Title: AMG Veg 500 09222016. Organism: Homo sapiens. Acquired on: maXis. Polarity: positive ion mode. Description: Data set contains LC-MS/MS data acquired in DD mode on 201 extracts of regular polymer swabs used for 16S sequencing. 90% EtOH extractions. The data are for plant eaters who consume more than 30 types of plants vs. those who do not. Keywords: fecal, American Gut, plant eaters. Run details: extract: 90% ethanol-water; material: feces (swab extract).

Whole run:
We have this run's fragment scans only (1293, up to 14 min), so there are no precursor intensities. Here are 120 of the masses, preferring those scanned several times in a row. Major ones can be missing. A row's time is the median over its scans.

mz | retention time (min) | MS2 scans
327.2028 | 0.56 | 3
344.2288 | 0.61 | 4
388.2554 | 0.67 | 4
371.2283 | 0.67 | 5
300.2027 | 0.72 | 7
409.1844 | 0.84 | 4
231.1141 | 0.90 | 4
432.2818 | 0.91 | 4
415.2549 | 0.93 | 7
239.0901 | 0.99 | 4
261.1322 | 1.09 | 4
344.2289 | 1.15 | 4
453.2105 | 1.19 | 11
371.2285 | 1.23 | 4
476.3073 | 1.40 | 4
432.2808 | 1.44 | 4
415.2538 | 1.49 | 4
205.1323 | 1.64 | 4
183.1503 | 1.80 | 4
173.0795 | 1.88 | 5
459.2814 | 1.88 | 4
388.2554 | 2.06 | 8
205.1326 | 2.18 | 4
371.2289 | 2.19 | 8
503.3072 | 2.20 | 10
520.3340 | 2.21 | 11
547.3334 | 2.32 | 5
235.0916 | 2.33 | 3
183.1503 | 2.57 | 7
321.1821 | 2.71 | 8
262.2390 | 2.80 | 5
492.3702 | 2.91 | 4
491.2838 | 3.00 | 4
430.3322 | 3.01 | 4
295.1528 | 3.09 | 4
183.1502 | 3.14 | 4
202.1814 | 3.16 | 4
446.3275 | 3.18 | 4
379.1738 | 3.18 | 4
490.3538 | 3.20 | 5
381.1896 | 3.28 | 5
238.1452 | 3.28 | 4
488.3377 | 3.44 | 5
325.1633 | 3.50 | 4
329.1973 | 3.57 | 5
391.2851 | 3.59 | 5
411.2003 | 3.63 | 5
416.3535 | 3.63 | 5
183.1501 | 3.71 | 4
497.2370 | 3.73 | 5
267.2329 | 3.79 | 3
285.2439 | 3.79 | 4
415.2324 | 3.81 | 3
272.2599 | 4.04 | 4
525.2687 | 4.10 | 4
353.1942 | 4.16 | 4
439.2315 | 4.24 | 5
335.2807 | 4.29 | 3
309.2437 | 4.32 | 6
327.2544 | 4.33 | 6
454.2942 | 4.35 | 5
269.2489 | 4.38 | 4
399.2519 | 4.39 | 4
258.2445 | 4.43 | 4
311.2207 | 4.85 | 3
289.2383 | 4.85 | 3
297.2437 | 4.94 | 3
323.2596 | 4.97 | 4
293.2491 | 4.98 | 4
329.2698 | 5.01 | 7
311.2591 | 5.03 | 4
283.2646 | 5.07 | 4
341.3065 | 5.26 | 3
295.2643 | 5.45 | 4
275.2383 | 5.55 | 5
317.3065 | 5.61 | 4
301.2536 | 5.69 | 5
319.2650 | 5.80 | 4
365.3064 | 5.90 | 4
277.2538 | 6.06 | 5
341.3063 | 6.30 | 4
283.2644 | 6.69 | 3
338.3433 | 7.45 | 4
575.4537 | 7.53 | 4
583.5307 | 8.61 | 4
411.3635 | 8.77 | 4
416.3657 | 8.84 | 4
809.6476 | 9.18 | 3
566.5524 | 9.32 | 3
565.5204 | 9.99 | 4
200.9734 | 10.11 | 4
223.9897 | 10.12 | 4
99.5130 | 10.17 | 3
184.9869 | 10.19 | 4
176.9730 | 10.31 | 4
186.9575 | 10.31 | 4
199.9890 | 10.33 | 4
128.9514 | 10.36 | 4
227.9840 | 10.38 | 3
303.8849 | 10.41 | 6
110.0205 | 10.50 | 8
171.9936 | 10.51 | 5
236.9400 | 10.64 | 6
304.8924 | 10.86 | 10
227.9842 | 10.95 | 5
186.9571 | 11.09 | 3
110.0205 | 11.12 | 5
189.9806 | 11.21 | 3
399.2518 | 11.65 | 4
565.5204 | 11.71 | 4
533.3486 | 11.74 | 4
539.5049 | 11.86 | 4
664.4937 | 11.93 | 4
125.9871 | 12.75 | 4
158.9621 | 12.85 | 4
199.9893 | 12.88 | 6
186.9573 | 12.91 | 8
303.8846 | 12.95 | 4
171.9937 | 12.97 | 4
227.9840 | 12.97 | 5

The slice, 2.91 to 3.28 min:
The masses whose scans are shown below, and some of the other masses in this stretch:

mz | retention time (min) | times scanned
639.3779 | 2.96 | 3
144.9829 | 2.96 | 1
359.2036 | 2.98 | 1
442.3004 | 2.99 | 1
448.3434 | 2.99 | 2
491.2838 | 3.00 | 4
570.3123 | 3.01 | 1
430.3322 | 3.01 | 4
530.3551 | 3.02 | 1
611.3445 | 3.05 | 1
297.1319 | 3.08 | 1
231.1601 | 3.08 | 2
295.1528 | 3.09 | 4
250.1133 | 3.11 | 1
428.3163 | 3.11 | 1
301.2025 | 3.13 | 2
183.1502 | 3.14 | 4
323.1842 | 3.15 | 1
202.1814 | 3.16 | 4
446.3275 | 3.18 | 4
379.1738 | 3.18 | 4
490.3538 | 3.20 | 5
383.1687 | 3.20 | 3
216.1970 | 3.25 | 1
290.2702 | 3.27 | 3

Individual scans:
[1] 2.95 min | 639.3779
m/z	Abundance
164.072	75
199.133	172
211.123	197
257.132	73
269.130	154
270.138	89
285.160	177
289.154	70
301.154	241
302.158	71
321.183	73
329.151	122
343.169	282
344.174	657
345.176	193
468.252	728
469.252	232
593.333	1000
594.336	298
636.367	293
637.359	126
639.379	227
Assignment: C35H51N4O7+; most likely C35H50N4O7 as [M+H]+. No structure assigned. A better scan would help confirm this.
Peak formulas, by exact mass:
199.133 C11H19O3+
211.123 C14H15N2+
269.130 C16H17N2O2+
285.160 C17H21N2O2+
289.154 C16H21N2O3+
301.154 C14H23NO6+•
321.183 C17H25N2O4+
329.151 C18H21N2O4+
344.174 C19H24N2O4+•
593.333 C33H45N4O6+ (loss of C2H6O)
639.379 C35H51N4O7+ precursor

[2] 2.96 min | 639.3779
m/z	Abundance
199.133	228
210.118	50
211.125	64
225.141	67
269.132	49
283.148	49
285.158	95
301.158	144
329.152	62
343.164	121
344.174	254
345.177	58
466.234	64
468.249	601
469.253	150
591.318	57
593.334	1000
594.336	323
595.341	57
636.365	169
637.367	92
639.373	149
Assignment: C35H51N4O7+; most likely C35H50N4O7 as [M+H]+. No structure assigned. Likely class: Tetrapyrroles and derivatives.
Peak formulas, by exact mass:
199.133 C11H19O3+
269.132 C21H17+
283.148 C22H19+
301.158 C20H19N3+•
329.152 C18H21N2O4+
343.164 C16H25NO7+•
344.174 C19H24N2O4+•
466.234 C26H32N3O5+
468.249 C26H34N3O5+
591.318 C33H43N4O6+
593.334 C33H45N4O6+ (loss of C2H6O)

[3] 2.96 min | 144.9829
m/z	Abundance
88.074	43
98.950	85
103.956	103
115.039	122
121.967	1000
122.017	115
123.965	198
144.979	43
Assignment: Reads as inorganic or metal-containing ion.

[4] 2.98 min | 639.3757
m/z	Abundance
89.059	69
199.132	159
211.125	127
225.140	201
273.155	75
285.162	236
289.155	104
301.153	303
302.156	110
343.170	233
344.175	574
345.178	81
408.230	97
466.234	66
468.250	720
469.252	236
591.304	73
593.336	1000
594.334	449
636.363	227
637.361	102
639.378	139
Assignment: C35H51N4O7+; most likely C35H50N4O7 as [M+H]+. No structure assigned. Likely class: Tetrapyrroles and derivatives.
Peak formulas, by exact mass:
225.140 C15H17N2+
289.155 C16H21N2O3+
301.153 C14H23NO6+•
343.170 C24H23O2+
344.175 C19H24N2O4+•
408.230 C24H30N3O3+
466.234 C26H32N3O5+
468.250 C26H34N3O5+
593.336 C33H45N4O6+ (loss of C2H6O)
639.378 C35H51N4O7+ precursor

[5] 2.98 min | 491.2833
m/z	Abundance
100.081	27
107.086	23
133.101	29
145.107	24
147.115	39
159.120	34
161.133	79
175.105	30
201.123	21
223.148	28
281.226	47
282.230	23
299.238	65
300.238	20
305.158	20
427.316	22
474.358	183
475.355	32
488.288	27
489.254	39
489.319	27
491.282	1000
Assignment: The ion is C22H44NaO10+. Another ion of the same compound would help confirm this.

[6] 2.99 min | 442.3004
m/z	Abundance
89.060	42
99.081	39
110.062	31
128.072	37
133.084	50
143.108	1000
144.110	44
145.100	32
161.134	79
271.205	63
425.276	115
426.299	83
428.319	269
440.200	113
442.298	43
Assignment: Low-mass fragments fit 143.108 C8H15O2+. Ranked ion formulas (unconfirmed): C20H44NO9+, score 0.30. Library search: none.

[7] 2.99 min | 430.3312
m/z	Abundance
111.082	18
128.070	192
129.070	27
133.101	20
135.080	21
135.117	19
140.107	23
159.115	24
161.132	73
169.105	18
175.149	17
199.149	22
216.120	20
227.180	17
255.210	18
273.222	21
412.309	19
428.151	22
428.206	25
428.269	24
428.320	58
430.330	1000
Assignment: Low-mass fragments fit 135.117 C10H15+, 133.101 C10H13+, 129.070 C10H9+. No formula scored well. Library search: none.

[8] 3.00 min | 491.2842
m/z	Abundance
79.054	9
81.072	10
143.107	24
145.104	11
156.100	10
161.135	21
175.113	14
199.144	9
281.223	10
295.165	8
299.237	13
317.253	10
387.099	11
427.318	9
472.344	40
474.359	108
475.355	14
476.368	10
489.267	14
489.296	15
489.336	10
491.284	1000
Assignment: The ion is C22H44NaO10+. Another ion of the same compound would help confirm this.

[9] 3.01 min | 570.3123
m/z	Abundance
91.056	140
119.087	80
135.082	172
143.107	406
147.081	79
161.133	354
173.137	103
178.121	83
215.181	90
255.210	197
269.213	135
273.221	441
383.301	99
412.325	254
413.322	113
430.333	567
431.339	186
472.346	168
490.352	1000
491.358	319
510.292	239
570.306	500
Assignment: C29H48NO8S+; most likely C29H47NO8S as [M+H]+. No structure assigned.

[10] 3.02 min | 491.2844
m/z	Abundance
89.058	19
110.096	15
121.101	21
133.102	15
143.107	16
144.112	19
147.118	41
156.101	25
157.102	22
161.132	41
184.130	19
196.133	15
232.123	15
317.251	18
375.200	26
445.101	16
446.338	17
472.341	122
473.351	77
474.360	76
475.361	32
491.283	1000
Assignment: The ion is C22H44NaO10+. Another ion of the same compound would help confirm this.

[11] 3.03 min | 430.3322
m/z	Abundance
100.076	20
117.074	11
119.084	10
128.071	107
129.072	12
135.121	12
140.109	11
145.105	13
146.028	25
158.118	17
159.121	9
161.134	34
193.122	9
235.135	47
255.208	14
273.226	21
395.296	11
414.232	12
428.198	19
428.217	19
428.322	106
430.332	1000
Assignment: The ion is C27H44NO3+.

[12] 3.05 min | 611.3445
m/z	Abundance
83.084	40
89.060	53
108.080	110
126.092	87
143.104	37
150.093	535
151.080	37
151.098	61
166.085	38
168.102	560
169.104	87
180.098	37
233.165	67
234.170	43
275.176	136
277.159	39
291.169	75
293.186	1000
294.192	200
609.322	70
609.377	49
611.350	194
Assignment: C33H47N4O7+; most likely C33H46N4O7 as [M+H]+. No structure assigned. A better scan would help confirm this.
Peak formulas, by exact mass:
108.080 C7H10N+
126.092 C7H12NO+
168.102 C9H14NO2+
233.165 C14H21N2O+
275.176 C16H23N2O2+
293.186 C16H25N2O3+
611.350 C33H47N4O7+ precursor

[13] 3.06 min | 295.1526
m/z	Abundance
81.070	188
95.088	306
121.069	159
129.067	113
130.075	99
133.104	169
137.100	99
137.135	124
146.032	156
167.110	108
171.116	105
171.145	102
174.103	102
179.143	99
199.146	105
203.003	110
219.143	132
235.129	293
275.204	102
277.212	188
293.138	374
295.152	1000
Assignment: The ion is C14H24NaO5+. A better scan would help confirm this.

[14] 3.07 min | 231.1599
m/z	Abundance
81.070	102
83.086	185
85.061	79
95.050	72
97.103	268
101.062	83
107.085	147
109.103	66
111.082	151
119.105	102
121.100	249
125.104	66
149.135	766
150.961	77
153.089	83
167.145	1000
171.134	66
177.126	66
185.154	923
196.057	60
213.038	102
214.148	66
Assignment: C12H23O4+; most likely C12H22O4 as [M+H]+. No structure assigned. Much of the strong signal is not assigned to this ion.

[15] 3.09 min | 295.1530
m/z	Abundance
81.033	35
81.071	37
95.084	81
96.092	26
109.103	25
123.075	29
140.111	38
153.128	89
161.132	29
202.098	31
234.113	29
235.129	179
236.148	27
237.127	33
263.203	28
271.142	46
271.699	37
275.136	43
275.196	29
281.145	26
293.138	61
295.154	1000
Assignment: Tentative composition C14H24NaO5+. A better scan would help confirm this.

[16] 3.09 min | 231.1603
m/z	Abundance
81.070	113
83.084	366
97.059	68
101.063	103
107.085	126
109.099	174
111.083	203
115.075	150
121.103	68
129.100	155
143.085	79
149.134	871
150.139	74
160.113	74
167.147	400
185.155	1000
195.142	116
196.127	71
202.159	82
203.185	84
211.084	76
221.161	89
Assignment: C12H23O4+; most likely C12H22O4 as [M+H]+. No structure assigned.

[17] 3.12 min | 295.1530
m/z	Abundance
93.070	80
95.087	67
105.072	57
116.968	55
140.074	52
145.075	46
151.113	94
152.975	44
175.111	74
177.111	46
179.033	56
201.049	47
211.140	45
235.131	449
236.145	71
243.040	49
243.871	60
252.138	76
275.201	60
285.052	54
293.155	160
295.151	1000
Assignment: Tentative composition C14H24NaO5+. A better scan would help confirm this.

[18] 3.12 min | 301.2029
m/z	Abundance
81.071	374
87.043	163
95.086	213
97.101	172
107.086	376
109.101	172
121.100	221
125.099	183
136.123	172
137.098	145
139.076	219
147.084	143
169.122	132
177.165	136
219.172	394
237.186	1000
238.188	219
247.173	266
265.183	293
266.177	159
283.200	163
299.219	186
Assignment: Tentative composition C16H29O5+. A better scan would help confirm this.

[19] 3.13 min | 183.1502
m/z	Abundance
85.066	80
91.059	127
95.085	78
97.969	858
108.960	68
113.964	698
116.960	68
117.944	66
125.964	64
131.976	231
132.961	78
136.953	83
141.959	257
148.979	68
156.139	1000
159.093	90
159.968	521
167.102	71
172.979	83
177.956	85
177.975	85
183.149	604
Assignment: C10H19N2O+; most likely C10H18N2O as [M+H]+. No structure assigned. Much of the strong signal is not assigned to this ion.

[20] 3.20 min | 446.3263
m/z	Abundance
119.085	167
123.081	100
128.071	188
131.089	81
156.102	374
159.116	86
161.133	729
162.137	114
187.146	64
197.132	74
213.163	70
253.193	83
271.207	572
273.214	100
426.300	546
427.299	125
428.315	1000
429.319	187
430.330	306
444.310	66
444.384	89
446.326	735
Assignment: The ion is C27H44NO4+.

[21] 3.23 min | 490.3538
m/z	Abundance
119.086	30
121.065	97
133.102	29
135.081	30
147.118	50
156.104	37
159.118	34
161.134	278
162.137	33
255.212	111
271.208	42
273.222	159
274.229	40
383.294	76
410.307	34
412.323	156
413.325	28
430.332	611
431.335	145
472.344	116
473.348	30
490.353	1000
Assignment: C29H48NO5+; most likely C29H47NO5 as [M+H]+. No structure assigned.
Peak formulas, by exact mass:
119.086 C9H11+
121.065 C8H9O+
133.102 C10H13+
135.081 C9H11O+
159.118 C12H15+
255.212 C19H27+
273.222 C19H29O+
383.294 C26H39O2+
410.307 C27H40NO2+
412.323 C27H42NO2+ (loss of C2H6O3)
430.332 C27H44NO3+ (loss of C2H4O2)
472.344 C29H46NO4+ (loss of H2O)
490.353 C29H48NO5+ precursor
Candidates for C29H47NO5 [M+H]+, with the chance of each:
CC(=O)OC1CC(CO)CNC12OC1CC3C4CCC5CC(O)CCC5(C)C4CCC3(C)C1C2C (in silico) (15%)
CC(=O)OC1CCC2(C)C(CCC3C2CCC2(C)C3CC3OC4(NCC(CO)CC4O)C(C)C32)C1 (in silico) (3%)
none of these (82%)

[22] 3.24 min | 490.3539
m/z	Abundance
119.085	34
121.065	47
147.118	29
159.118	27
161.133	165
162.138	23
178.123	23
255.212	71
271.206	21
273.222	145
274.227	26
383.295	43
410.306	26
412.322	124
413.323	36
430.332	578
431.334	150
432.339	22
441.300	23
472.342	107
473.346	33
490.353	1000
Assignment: The ion is C29H48NO5+.
Peak formulas, by exact mass:
119.085 C9H11+
121.065 C8H9O+
147.118 C11H15+
161.133 C12H17+
255.212 C19H27+
273.222 C19H29O+
383.295 C26H39O2+
410.306 C27H40NO2+
412.322 C27H42NO2+ (loss of C2H6O3)
430.332 C27H44NO3+ (loss of C2H4O2)
441.300 C28H41O4+
472.342 C29H46NO4+ (loss of H2O)
490.353 C29H48NO5+ precursor

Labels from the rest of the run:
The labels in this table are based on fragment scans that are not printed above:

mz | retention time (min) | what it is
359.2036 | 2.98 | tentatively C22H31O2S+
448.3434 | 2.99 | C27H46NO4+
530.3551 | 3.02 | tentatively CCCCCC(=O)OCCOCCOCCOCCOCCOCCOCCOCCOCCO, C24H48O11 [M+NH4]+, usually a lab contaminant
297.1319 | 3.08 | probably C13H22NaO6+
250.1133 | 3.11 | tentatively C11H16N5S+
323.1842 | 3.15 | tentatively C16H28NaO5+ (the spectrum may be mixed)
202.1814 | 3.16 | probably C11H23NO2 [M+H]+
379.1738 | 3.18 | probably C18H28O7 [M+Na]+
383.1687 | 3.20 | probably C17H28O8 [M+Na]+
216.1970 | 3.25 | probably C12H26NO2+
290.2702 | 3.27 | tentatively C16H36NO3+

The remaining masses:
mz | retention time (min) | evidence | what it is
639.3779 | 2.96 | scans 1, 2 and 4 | probably C35H50N4O7 [M+H]+
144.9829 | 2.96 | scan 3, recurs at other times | probably an inorganic or metal-containing ion (perhaps background, or a peak's tail)
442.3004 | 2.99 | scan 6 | unknown
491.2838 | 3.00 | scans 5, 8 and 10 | probably C22H44NaO10+
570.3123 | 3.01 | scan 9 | probably C29H47NO8S [M+H]+
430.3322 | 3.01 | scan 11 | probably C27H44NO3+
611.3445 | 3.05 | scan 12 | probably C33H46N4O7 [M+H]+
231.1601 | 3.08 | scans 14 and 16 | probably C12H22O4 [M+H]+ (the spectrum may be mixed)
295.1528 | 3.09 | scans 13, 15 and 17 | probably C14H24NaO5+
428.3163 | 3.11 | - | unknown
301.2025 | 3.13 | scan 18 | tentatively C16H29O5+
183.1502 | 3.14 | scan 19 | probably C10H18N2O [M+H]+ (the spectrum may be mixed)
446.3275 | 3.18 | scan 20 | probably C27H44NO4+
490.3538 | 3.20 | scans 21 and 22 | probably C29H47NO5 [M+H]+